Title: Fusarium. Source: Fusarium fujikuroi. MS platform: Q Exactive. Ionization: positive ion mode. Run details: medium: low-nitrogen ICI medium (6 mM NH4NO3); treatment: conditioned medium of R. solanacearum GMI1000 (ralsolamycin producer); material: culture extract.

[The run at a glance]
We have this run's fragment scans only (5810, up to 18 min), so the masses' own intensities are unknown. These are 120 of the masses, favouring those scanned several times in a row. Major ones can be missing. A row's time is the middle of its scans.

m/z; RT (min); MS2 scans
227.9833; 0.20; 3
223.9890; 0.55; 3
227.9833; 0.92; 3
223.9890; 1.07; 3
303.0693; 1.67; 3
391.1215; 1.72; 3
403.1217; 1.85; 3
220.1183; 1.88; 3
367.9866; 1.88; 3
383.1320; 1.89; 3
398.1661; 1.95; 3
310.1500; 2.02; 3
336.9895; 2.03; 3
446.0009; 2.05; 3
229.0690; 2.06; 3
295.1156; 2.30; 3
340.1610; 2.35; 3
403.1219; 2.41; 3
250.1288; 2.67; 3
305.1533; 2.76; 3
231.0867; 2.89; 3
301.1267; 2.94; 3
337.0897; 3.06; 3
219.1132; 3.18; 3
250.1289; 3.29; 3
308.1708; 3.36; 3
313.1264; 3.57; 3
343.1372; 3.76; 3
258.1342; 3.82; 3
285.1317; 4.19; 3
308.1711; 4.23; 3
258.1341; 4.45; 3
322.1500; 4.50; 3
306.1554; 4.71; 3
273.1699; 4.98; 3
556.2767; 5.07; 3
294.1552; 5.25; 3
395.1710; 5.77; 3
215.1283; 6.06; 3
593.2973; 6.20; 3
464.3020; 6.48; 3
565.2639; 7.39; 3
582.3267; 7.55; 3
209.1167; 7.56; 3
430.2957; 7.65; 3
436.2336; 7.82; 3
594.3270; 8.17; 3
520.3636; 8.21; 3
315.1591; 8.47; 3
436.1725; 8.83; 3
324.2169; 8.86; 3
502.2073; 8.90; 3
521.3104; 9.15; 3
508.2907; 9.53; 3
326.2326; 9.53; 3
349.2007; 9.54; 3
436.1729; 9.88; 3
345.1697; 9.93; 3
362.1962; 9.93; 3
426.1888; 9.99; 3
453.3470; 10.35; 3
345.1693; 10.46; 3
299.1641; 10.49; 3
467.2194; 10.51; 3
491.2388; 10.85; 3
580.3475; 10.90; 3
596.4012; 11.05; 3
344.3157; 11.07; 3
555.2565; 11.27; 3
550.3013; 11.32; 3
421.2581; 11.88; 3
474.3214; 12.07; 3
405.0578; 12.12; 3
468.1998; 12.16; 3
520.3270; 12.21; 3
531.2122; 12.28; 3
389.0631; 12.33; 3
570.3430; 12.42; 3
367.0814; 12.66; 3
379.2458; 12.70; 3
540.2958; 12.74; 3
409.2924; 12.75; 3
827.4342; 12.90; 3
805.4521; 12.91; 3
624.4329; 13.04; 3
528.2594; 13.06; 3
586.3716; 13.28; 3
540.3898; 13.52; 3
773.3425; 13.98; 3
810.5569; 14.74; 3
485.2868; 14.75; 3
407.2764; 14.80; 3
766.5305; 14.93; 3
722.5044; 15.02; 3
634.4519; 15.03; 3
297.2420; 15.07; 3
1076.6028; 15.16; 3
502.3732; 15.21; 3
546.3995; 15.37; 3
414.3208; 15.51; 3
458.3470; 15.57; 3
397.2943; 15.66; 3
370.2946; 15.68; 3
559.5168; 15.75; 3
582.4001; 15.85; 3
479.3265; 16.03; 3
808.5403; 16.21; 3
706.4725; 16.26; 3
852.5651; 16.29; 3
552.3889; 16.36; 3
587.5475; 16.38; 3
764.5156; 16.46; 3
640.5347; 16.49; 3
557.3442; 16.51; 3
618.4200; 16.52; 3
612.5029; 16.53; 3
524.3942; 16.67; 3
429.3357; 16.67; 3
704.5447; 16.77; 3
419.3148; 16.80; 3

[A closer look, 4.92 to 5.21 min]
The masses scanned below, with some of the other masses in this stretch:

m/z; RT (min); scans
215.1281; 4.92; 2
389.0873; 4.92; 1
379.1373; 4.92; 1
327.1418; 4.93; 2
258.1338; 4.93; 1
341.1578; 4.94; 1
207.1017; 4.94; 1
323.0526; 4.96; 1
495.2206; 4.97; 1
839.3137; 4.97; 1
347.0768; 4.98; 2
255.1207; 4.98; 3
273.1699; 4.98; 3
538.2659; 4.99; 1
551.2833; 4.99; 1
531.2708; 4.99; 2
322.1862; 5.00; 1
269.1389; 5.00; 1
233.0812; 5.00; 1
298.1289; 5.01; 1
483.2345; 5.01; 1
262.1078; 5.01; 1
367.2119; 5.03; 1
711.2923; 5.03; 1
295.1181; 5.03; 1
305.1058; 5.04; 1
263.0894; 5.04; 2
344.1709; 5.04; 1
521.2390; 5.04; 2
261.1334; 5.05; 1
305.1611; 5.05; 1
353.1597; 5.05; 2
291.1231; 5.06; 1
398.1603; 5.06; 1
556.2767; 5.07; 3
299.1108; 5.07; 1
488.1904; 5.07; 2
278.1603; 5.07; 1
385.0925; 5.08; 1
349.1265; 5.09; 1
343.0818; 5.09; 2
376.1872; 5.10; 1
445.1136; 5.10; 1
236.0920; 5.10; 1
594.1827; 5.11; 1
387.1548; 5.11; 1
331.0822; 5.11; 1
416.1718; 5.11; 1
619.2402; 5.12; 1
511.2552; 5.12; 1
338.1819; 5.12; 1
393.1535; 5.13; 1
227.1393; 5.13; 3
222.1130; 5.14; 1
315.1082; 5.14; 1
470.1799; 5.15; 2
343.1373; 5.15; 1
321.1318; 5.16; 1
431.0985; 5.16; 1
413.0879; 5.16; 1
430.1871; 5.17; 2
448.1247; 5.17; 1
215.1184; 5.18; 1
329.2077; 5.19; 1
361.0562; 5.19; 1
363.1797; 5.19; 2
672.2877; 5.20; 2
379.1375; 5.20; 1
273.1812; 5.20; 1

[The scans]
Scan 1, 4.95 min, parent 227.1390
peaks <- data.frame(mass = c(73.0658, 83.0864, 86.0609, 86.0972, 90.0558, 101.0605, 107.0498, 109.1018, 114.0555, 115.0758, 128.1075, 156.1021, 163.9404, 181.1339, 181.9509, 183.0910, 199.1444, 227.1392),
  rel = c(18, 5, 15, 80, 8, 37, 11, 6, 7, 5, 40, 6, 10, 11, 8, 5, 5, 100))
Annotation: C11H19N2O3+; most likely C11H18N2O3 as [M+H]+. No structure assigned.
Peak assignments: m/z 227.1392 C11H19N2O3+ precursor; m/z 199.1444 C10H19N2O2+ loss of CO; m/z 181.1339 C10H17N2O+ loss of CH2O2; m/z 156.1021 C8H14NO2+ loss of C3H5NO; m/z 128.1075 C7H14NO+ loss of C4H5NO2; m/z 115.0758 C6H11O2+; m/z 114.0555 C5H8NO2+; m/z 109.1018 C8H13+; m/z 107.0498 C7H7O+; m/z 101.0605 C5H9O2+; m/z 90.0558 C3H8NO2+; m/z 86.0972 C5H12N+; m/z 86.0609 C4H8NO+; m/z 83.0864 C6H11+; m/z 73.0658 C4H9O+

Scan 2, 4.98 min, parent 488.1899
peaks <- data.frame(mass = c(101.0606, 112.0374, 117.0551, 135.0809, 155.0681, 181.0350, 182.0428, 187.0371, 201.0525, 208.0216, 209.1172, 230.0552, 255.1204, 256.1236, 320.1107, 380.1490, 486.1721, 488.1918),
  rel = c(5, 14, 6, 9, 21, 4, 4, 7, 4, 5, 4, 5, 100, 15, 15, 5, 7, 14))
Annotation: Small ions: 117.0551 C5H9O3+, 101.0606 C5H9O2+. Tentative formulas, best first: C23H31NNaO9+, score 0.11. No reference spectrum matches.

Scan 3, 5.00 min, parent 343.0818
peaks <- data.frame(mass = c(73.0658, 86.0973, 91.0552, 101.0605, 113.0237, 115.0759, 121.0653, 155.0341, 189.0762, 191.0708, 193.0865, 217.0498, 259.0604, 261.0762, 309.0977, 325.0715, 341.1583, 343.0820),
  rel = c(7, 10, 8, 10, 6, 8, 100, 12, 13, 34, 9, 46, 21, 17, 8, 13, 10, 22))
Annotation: Ion C18H15O7+; neutral C18H14O7, RDBE 12; structure open.
Peak assignments: m/z 343.0820 C18H15O7+ precursor; m/z 325.0715 C18H13O6+ loss of H2O; m/z 261.0762 C14H13O5+ loss of C4H2O2; m/z 259.0604 C14H11O5+ loss of C4H4O2; m/z 217.0498 C12H9O4+; m/z 191.0708 C11H11O3+; m/z 155.0341 C7H7O4+; m/z 113.0237 C5H5O3+; m/z 91.0552 C7H7+

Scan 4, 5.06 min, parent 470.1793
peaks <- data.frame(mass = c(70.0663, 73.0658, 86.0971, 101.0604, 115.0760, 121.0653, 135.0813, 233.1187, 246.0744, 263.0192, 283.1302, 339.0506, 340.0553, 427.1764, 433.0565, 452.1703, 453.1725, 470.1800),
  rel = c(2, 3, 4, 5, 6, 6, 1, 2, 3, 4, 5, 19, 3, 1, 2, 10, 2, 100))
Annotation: Mass differences fit H2O to 452.1703. Tentative formulas, best first: C25H28NO8+, score 0.85. Top candidate: [M+H]+ of C25H27NO8. Under C25H28NO8+: fragments: 452.1703 C25H26NO7+, 427.1764 C24H27O7+, 339.0506 C18H11O7+, 263.0192 C12H7O7+, 233.1187 C14H17O3+, 115.0760 C6H11O2+, 101.0604 C5H9O2+, 86.0971 C5H12N+, 73.0658 C4H9O+, 70.0663 C4H8N+. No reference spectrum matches.

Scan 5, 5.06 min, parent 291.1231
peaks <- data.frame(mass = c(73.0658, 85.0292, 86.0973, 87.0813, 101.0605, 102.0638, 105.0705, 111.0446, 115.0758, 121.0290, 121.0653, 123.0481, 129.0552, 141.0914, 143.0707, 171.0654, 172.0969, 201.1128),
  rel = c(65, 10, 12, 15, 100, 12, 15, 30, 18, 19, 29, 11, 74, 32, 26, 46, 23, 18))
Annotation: Small ions: 129.0552 C6H9O3+, 115.0758 C6H11O2+, 111.0446 C6H7O2+, 105.0705 C8H9+, 101.0605 C5H9O2+, 87.0813 C5H11O+, 86.0973 C5H12N+, 85.0292 C4H5O2+, 73.0658 C4H9O+. Formula: undetermined. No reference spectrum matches.

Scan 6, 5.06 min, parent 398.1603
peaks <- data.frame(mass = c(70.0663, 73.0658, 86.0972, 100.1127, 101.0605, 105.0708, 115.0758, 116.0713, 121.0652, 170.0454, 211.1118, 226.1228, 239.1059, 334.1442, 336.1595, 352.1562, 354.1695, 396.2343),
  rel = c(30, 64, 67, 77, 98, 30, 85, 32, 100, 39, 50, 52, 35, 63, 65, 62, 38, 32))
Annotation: Tentative composition C22H24NO6+.
Peak assignments: m/z 354.1695 C21H24NO4+ loss of CO2; m/z 352.1562 C21H22NO4+ loss of CH2O2; m/z 336.1595 C21H22NO3+ loss of CH2O3; m/z 334.1442 C21H20NO3+ loss of CH2O2 + H2O; m/z 226.1228 C15H16NO+; m/z 211.1118 C15H15O+; m/z 170.0454 C7H8NO4+; m/z 116.0713 C5H10NO2+; m/z 115.0758 C6H11O2+; m/z 105.0708 C8H9+; m/z 101.0605 C5H9O2+; m/z 100.1127 C6H14N+; m/z 86.0972 C5H12N+; m/z 73.0658 C4H9O+; m/z 70.0663 C4H8N+

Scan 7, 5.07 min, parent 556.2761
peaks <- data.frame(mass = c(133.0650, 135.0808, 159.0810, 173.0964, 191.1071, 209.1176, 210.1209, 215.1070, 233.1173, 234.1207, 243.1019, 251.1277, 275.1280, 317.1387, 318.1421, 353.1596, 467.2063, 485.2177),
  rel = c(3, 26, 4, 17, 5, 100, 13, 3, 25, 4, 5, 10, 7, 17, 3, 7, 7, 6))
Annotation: Tentative formulas, best first: C27H42NO11+, score 0.56. Top candidate: [M+NH4]+ of C27H38O11. Under C27H42NO11+: peaks explained: 485.2177 C27H33O8+, 467.2063 C27H31O7+, 353.1596 C18H25O7+, 317.1387 C18H21O5+, 275.1280 C16H19O4+, 251.1277 C14H19O4+, 243.1019 C15H15O3+, 233.1173 C14H17O3+, 209.1176 C12H17O3+, 191.1071 C12H15O2+, 173.0964 C12H13O+, 159.0810 C11H11O+. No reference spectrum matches.

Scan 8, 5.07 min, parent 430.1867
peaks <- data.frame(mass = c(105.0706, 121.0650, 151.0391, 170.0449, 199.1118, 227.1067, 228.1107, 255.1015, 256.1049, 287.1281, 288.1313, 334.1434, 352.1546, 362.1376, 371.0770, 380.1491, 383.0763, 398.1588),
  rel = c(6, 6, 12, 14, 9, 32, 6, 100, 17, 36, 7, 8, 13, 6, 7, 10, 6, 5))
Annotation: C23H28NO7+; most likely C23H27NO7 as [M+H]+. No structure assigned.
Peak assignments: m/z 380.1491 C22H22NO5+; m/z 352.1546 C21H22NO4+ loss of C2H6O3; m/z 334.1434 C21H20NO3+; m/z 287.1281 C17H19O4+; m/z 255.1015 C16H15O3+; m/z 227.1067 C15H15O2+; m/z 199.1118 C14H15O+; m/z 170.0449 C7H8NO4+; m/z 151.0391 C8H7O3+; m/z 105.0706 C8H9+

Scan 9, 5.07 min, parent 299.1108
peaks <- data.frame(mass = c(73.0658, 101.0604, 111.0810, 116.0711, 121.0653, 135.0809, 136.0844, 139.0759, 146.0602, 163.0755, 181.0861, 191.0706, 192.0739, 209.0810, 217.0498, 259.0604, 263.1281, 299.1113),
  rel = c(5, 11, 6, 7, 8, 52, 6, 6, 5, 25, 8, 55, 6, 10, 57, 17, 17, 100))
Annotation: Small ions: 116.0711 C5H10NO2+, 111.0810 C7H11O+, 101.0604 C5H9O2+, 73.0658 C4H9O+. Formula: undetermined. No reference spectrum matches.

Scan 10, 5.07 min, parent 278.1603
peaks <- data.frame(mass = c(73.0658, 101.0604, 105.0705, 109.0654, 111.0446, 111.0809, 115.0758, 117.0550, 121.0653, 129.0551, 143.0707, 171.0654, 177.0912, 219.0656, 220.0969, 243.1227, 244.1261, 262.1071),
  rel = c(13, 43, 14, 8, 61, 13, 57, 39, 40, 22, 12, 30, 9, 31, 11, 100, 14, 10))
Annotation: Small ions: 129.0551 C6H9O3+, 117.0550 C5H9O3+, 115.0758 C6H11O2+, 111.0809 C7H11O+, 101.0604 C5H9O2+, 73.0658 C4H9O+. Tentative formulas, best first: C12H24NO6+, score 0.37. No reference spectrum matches.

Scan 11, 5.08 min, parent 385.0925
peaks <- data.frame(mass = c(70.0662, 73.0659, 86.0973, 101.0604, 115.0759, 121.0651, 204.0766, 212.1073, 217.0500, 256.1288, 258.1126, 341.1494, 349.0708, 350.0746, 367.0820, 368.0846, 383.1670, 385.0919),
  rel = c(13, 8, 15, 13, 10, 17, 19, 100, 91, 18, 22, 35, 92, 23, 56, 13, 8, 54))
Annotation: Mass differences fit H2O to 367.0820. Small ions: 115.0759 C6H11O2+, 101.0604 C5H9O2+, 86.0973 C5H12N+, 73.0659 C4H9O+, 70.0662 C4H8N+. Often a marker: 86.0973 (leucine or isoleucine immonium); isomers are possible. Formula: undetermined. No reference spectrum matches.

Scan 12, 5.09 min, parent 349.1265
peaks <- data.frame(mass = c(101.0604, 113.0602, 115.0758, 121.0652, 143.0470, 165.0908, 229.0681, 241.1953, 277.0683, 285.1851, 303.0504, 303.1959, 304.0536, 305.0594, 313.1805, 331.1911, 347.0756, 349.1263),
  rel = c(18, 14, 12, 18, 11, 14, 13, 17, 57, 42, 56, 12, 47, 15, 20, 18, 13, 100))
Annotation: Small ions: 115.0758 C6H11O2+, 113.0602 C6H9O2+, 101.0604 C5H9O2+. Formula: undetermined. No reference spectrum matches.

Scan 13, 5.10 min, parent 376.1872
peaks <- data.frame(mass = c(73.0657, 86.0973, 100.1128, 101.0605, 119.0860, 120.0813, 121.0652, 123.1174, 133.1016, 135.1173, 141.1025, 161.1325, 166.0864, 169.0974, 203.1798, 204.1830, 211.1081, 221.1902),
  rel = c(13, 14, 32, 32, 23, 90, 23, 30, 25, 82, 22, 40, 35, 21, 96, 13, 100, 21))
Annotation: Small ions: 161.1325 C12H17+, 135.1173 C10H15+, 133.1016 C10H13+, 123.1174 C9H15+, 120.0813 C8H10N+, 119.0860 C9H11+, 101.0605 C5H9O2+, 100.1128 C6H14N+, 86.0973 C5H12N+, 73.0657 C4H9O+. Often a marker: 120.0813 (phenylalanine immonium); isomers are possible. Tentative formulas, best first: C19H26N3O5+, score 0.40. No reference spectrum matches.

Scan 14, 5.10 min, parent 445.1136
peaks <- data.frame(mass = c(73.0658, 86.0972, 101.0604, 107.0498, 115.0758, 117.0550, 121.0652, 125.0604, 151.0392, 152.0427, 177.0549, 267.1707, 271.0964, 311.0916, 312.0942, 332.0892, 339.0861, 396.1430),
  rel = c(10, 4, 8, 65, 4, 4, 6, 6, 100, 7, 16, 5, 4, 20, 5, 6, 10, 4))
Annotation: Small ions: 125.0604 C7H9O2+, 107.0498 C7H7O+, 101.0604 C5H9O2+, 73.0658 C4H9O+. Tentative formulas, best first: C23H17N4O6+, score 0.13. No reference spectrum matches.

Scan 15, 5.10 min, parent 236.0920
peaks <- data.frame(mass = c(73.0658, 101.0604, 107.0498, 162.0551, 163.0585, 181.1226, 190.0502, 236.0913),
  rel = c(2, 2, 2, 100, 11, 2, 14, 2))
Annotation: C12H14NO4+; most likely C12H13NO4 as [M+H]+. No structure assigned.
Peak assignments: m/z 236.0913 C12H14NO4+ precursor; m/z 190.0502 C10H8NO3+ loss of C2H6O; m/z 162.0551 C9H8NO2+ loss of C3H6O2
Ranked candidates for C12H13NO4 [M+H]+: 11% CCOC(=O)CC1C(=O)Nc2ccc(O)cc21 (in silico); 89% not listed

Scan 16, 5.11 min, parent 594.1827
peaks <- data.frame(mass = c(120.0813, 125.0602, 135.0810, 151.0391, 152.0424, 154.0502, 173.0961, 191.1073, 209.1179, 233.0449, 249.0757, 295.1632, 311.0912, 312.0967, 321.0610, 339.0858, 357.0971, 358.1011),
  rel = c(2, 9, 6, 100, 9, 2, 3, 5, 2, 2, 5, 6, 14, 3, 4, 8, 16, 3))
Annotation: Small ions: 125.0602 C7H9O2+. Formula: undetermined. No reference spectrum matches.

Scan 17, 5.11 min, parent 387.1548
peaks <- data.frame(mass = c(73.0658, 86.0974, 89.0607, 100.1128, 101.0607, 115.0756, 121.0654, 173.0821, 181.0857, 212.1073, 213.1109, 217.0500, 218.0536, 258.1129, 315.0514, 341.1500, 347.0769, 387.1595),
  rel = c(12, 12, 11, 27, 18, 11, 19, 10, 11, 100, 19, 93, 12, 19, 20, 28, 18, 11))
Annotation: Tentative composition C20H23N2O6+.
Peak assignments: m/z 387.1595 C20H23N2O6+ precursor; m/z 341.1500 C19H21N2O4+ loss of CH2O2; m/z 258.1129 C15H16NO3+; m/z 217.0500 C12H9O4+; m/z 212.1073 C14H14NO+; m/z 181.0857 C10H13O3+; m/z 173.0821 C8H13O4+; m/z 115.0756 C6H11O2+; m/z 101.0607 C5H9O2+; m/z 100.1128 C6H14N+; m/z 89.0607 C4H9O2+; m/z 86.0974 C5H12N+; m/z 73.0658 C4H9O+

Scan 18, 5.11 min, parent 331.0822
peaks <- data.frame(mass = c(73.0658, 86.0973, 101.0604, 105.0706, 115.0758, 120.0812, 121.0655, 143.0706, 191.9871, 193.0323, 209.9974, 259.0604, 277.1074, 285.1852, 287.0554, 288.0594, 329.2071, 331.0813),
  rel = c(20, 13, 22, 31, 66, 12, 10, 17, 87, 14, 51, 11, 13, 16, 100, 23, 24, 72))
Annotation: Small ions: 120.0812 C8H10N+, 115.0758 C6H11O2+, 105.0706 C8H9+, 101.0604 C5H9O2+, 86.0973 C5H12N+, 73.0658 C4H9O+. Formula: undetermined. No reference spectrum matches.

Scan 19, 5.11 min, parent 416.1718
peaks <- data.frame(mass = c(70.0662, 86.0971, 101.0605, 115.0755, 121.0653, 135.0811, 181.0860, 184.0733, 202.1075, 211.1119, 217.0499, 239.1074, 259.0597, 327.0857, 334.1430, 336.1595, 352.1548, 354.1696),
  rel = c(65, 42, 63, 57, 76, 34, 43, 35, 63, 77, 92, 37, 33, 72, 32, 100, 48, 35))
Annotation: Small ions: 101.0605 C5H9O2+, 86.0971 C5H12N+, 70.0662 C4H8N+. Often a marker: 70.0662 (proline immonium); isomers are possible. Tentative formulas, best first: C22H26NO7+, score 0.24. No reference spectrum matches.

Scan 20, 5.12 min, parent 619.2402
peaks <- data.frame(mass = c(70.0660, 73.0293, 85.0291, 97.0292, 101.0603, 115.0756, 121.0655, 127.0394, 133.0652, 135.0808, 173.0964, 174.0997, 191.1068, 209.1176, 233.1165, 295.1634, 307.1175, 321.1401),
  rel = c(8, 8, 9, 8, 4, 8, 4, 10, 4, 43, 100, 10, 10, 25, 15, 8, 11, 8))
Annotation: Small ions: 127.0394 C6H7O3+, 97.0292 C5H5O2+, 85.0291 C4H5O2+, 73.0293 C3H5O2+, 70.0660 C4H8N+. Formula: undetermined. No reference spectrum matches.

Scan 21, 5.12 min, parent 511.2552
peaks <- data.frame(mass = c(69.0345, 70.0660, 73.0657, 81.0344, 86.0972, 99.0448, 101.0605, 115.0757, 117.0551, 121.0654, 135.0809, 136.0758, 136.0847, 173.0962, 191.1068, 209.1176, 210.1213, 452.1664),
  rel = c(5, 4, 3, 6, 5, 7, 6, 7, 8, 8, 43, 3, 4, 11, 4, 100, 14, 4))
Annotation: Small ions: 117.0551 C5H9O3+, 101.0605 C5H9O2+, 99.0448 C5H7O2+, 81.0344 C5H5O+. Tentative formulas, best first: C27H35N4O6+, score 0.09. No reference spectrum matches.

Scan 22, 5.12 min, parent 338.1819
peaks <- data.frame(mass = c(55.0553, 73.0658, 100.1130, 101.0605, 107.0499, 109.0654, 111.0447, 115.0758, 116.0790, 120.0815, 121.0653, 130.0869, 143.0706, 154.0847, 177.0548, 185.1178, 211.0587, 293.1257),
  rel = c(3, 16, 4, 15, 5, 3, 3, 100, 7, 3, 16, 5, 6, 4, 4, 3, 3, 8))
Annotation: Tentative composition C15H24N5O4+.
Peak assignments: m/z 293.1257 C13H17N4O4+ loss of C2H7N; m/z 143.0706 C7H11O3+; m/z 130.0869 C6H12NO2+; m/z 115.0758 C6H11O2+; m/z 107.0499 C7H7O+; m/z 101.0605 C5H9O2+; m/z 100.1130 C6H14N+; m/z 73.0658 C4H9O+

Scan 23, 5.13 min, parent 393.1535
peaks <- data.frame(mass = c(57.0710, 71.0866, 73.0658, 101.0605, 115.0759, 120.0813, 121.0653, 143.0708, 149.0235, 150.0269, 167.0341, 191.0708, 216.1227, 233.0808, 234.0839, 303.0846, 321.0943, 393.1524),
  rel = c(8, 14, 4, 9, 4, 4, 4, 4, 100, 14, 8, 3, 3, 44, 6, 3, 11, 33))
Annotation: Tentative composition C20H25O8+.
Peak assignments: m/z 393.1524 C20H25O8+ precursor; m/z 233.0808 C13H13O4+; m/z 167.0341 C8H7O4+; m/z 149.0235 C8H5O3+; m/z 143.0708 C7H11O3+; m/z 101.0605 C5H9O2+; m/z 71.0866 C5H11+; m/z 57.0710 C4H9+

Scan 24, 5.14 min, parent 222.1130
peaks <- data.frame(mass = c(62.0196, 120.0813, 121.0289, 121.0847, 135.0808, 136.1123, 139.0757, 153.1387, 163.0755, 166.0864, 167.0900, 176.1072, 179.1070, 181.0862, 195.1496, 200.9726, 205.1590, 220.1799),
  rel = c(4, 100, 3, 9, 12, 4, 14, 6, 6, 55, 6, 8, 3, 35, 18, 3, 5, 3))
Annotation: Ion formula C12H16NO3+; adduct and structure open.
Peak assignments: m/z 181.0862 C10H13O3+ loss of C2H3N; m/z 176.1072 C11H14NO+ loss of CH2O2; m/z 166.0864 C9H12NO2+ loss of C3H4O; m/z 163.0755 C10H11O2+ loss of C2H5NO; m/z 139.0757 C8H11O2+ loss of C4H5NO; m/z 120.0813 C8H10N+

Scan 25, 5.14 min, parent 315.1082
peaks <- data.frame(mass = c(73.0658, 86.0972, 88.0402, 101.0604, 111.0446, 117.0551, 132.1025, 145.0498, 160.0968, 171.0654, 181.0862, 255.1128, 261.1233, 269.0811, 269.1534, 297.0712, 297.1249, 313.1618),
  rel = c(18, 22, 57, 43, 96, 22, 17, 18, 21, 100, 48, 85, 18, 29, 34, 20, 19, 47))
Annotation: Small ions: 132.1025 C6H14NO2+, 117.0551 C5H9O3+, 111.0446 C6H7O2+, 101.0604 C5H9O2+, 88.0402 C3H6NO2+, 86.0972 C5H12N+, 73.0658 C4H9O+. Often a marker: 86.0972 (leucine or isoleucine immonium); isomers are possible. Tentative formulas, best first: C15H15N4O4+, score 0.28. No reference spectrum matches.

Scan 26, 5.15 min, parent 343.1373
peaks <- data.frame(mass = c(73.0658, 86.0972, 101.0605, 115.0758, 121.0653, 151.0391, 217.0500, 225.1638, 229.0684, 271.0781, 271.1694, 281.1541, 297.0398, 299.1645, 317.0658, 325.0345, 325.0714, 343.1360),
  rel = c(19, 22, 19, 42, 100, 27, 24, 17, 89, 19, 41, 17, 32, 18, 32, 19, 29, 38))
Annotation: Small ions: 115.0758 C6H11O2+, 101.0605 C5H9O2+, 86.0972 C5H12N+, 73.0658 C4H9O+. Often a marker: 86.0972 (leucine or isoleucine immonium); isomers are possible. Formula: undetermined. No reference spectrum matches.

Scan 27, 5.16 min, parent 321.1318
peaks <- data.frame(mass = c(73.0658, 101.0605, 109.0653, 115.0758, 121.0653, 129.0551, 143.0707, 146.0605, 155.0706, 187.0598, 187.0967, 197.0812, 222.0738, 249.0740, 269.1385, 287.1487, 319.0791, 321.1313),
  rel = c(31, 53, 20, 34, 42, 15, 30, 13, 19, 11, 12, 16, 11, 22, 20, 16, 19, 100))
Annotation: Small ions: 129.0551 C6H9O3+, 115.0758 C6H11O2+, 109.0653 C7H9O+, 101.0605 C5H9O2+, 73.0658 C4H9O+. Formula: undetermined. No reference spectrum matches.

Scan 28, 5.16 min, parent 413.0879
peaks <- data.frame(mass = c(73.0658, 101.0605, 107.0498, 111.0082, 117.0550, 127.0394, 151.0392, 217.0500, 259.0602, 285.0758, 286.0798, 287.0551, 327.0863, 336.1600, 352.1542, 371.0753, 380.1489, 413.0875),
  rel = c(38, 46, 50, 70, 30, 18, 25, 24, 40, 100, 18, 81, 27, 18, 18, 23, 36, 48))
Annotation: Small ions: 127.0394 C6H7O3+, 117.0550 C5H9O3+, 111.0082 C5H3O3+, 107.0498 C7H7O+, 101.0605 C5H9O2+, 73.0658 C4H9O+. Formula: undetermined. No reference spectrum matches.

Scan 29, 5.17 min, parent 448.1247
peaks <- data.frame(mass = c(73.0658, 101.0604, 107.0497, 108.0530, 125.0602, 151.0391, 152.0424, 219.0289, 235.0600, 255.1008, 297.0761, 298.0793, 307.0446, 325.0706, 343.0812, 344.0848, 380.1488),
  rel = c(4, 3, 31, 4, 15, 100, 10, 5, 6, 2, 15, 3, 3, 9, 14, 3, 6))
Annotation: Small ions: 125.0602 C7H9O2+, 107.0497 C7H7O+. Formula: undetermined. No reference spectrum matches.

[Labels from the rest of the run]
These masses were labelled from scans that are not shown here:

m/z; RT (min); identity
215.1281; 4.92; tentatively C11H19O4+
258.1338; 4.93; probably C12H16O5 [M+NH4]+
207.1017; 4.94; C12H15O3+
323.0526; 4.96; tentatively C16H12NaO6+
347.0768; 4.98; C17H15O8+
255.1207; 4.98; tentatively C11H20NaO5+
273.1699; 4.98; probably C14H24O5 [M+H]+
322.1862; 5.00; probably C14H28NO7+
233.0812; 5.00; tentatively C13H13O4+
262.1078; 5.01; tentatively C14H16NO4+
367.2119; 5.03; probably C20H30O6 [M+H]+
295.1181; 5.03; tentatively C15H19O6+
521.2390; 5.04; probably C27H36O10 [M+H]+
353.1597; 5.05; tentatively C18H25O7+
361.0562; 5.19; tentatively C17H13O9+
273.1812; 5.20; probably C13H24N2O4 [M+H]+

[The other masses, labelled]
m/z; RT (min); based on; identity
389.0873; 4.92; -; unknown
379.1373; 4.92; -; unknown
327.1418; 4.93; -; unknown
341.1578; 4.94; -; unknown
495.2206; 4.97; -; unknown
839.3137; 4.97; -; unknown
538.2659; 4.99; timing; probably [M+NH4]+ of the molecule that gives 521.2390 (C27H36O10)
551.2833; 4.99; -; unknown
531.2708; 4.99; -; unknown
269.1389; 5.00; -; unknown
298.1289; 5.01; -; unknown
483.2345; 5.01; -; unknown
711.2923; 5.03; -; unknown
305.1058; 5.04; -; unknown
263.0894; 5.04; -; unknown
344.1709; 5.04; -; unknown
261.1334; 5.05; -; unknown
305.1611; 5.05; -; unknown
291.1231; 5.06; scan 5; unknown
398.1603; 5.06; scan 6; tentatively C22H24NO6+
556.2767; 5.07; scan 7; unknown
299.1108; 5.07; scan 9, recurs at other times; unknown (perhaps background, or a peak's tail)
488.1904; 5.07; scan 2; unknown
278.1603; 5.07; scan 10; unknown
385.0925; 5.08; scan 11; unknown
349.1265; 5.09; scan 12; unknown
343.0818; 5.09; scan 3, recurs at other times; C18H15O7+ (perhaps background, or a peak's tail)
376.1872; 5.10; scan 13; unknown
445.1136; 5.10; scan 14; unknown
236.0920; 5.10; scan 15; probably C12H13NO4 [M+H]+
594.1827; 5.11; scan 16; unknown
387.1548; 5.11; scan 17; tentatively C20H23N2O6+
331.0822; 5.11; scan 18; unknown
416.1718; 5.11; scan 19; unknown
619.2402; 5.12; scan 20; unknown
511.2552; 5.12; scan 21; unknown
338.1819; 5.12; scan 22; tentatively C15H24N5O4+
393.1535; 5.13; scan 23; tentatively C20H25O8+
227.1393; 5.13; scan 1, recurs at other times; probably C11H18N2O3 [M+H]+ (perhaps background, or a peak's tail)
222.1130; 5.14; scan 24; C12H16NO3+
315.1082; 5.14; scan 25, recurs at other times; unknown (perhaps background, or a peak's tail)
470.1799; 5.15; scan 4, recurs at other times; unknown (perhaps background, or a peak's tail)
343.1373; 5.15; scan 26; unknown
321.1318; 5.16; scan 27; unknown
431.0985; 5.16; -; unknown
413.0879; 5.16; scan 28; unknown
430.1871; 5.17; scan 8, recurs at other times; probably C23H27NO7 [M+H]+ (perhaps background, or a peak's tail)
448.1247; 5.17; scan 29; unknown
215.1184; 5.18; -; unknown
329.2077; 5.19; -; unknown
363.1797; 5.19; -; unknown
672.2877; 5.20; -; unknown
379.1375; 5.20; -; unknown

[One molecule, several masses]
- At 5.04 min, 2 masses probably come from one molecule, C27H36O10: 521.2390 [M+H]+ and 538.2659 [M+NH4]+.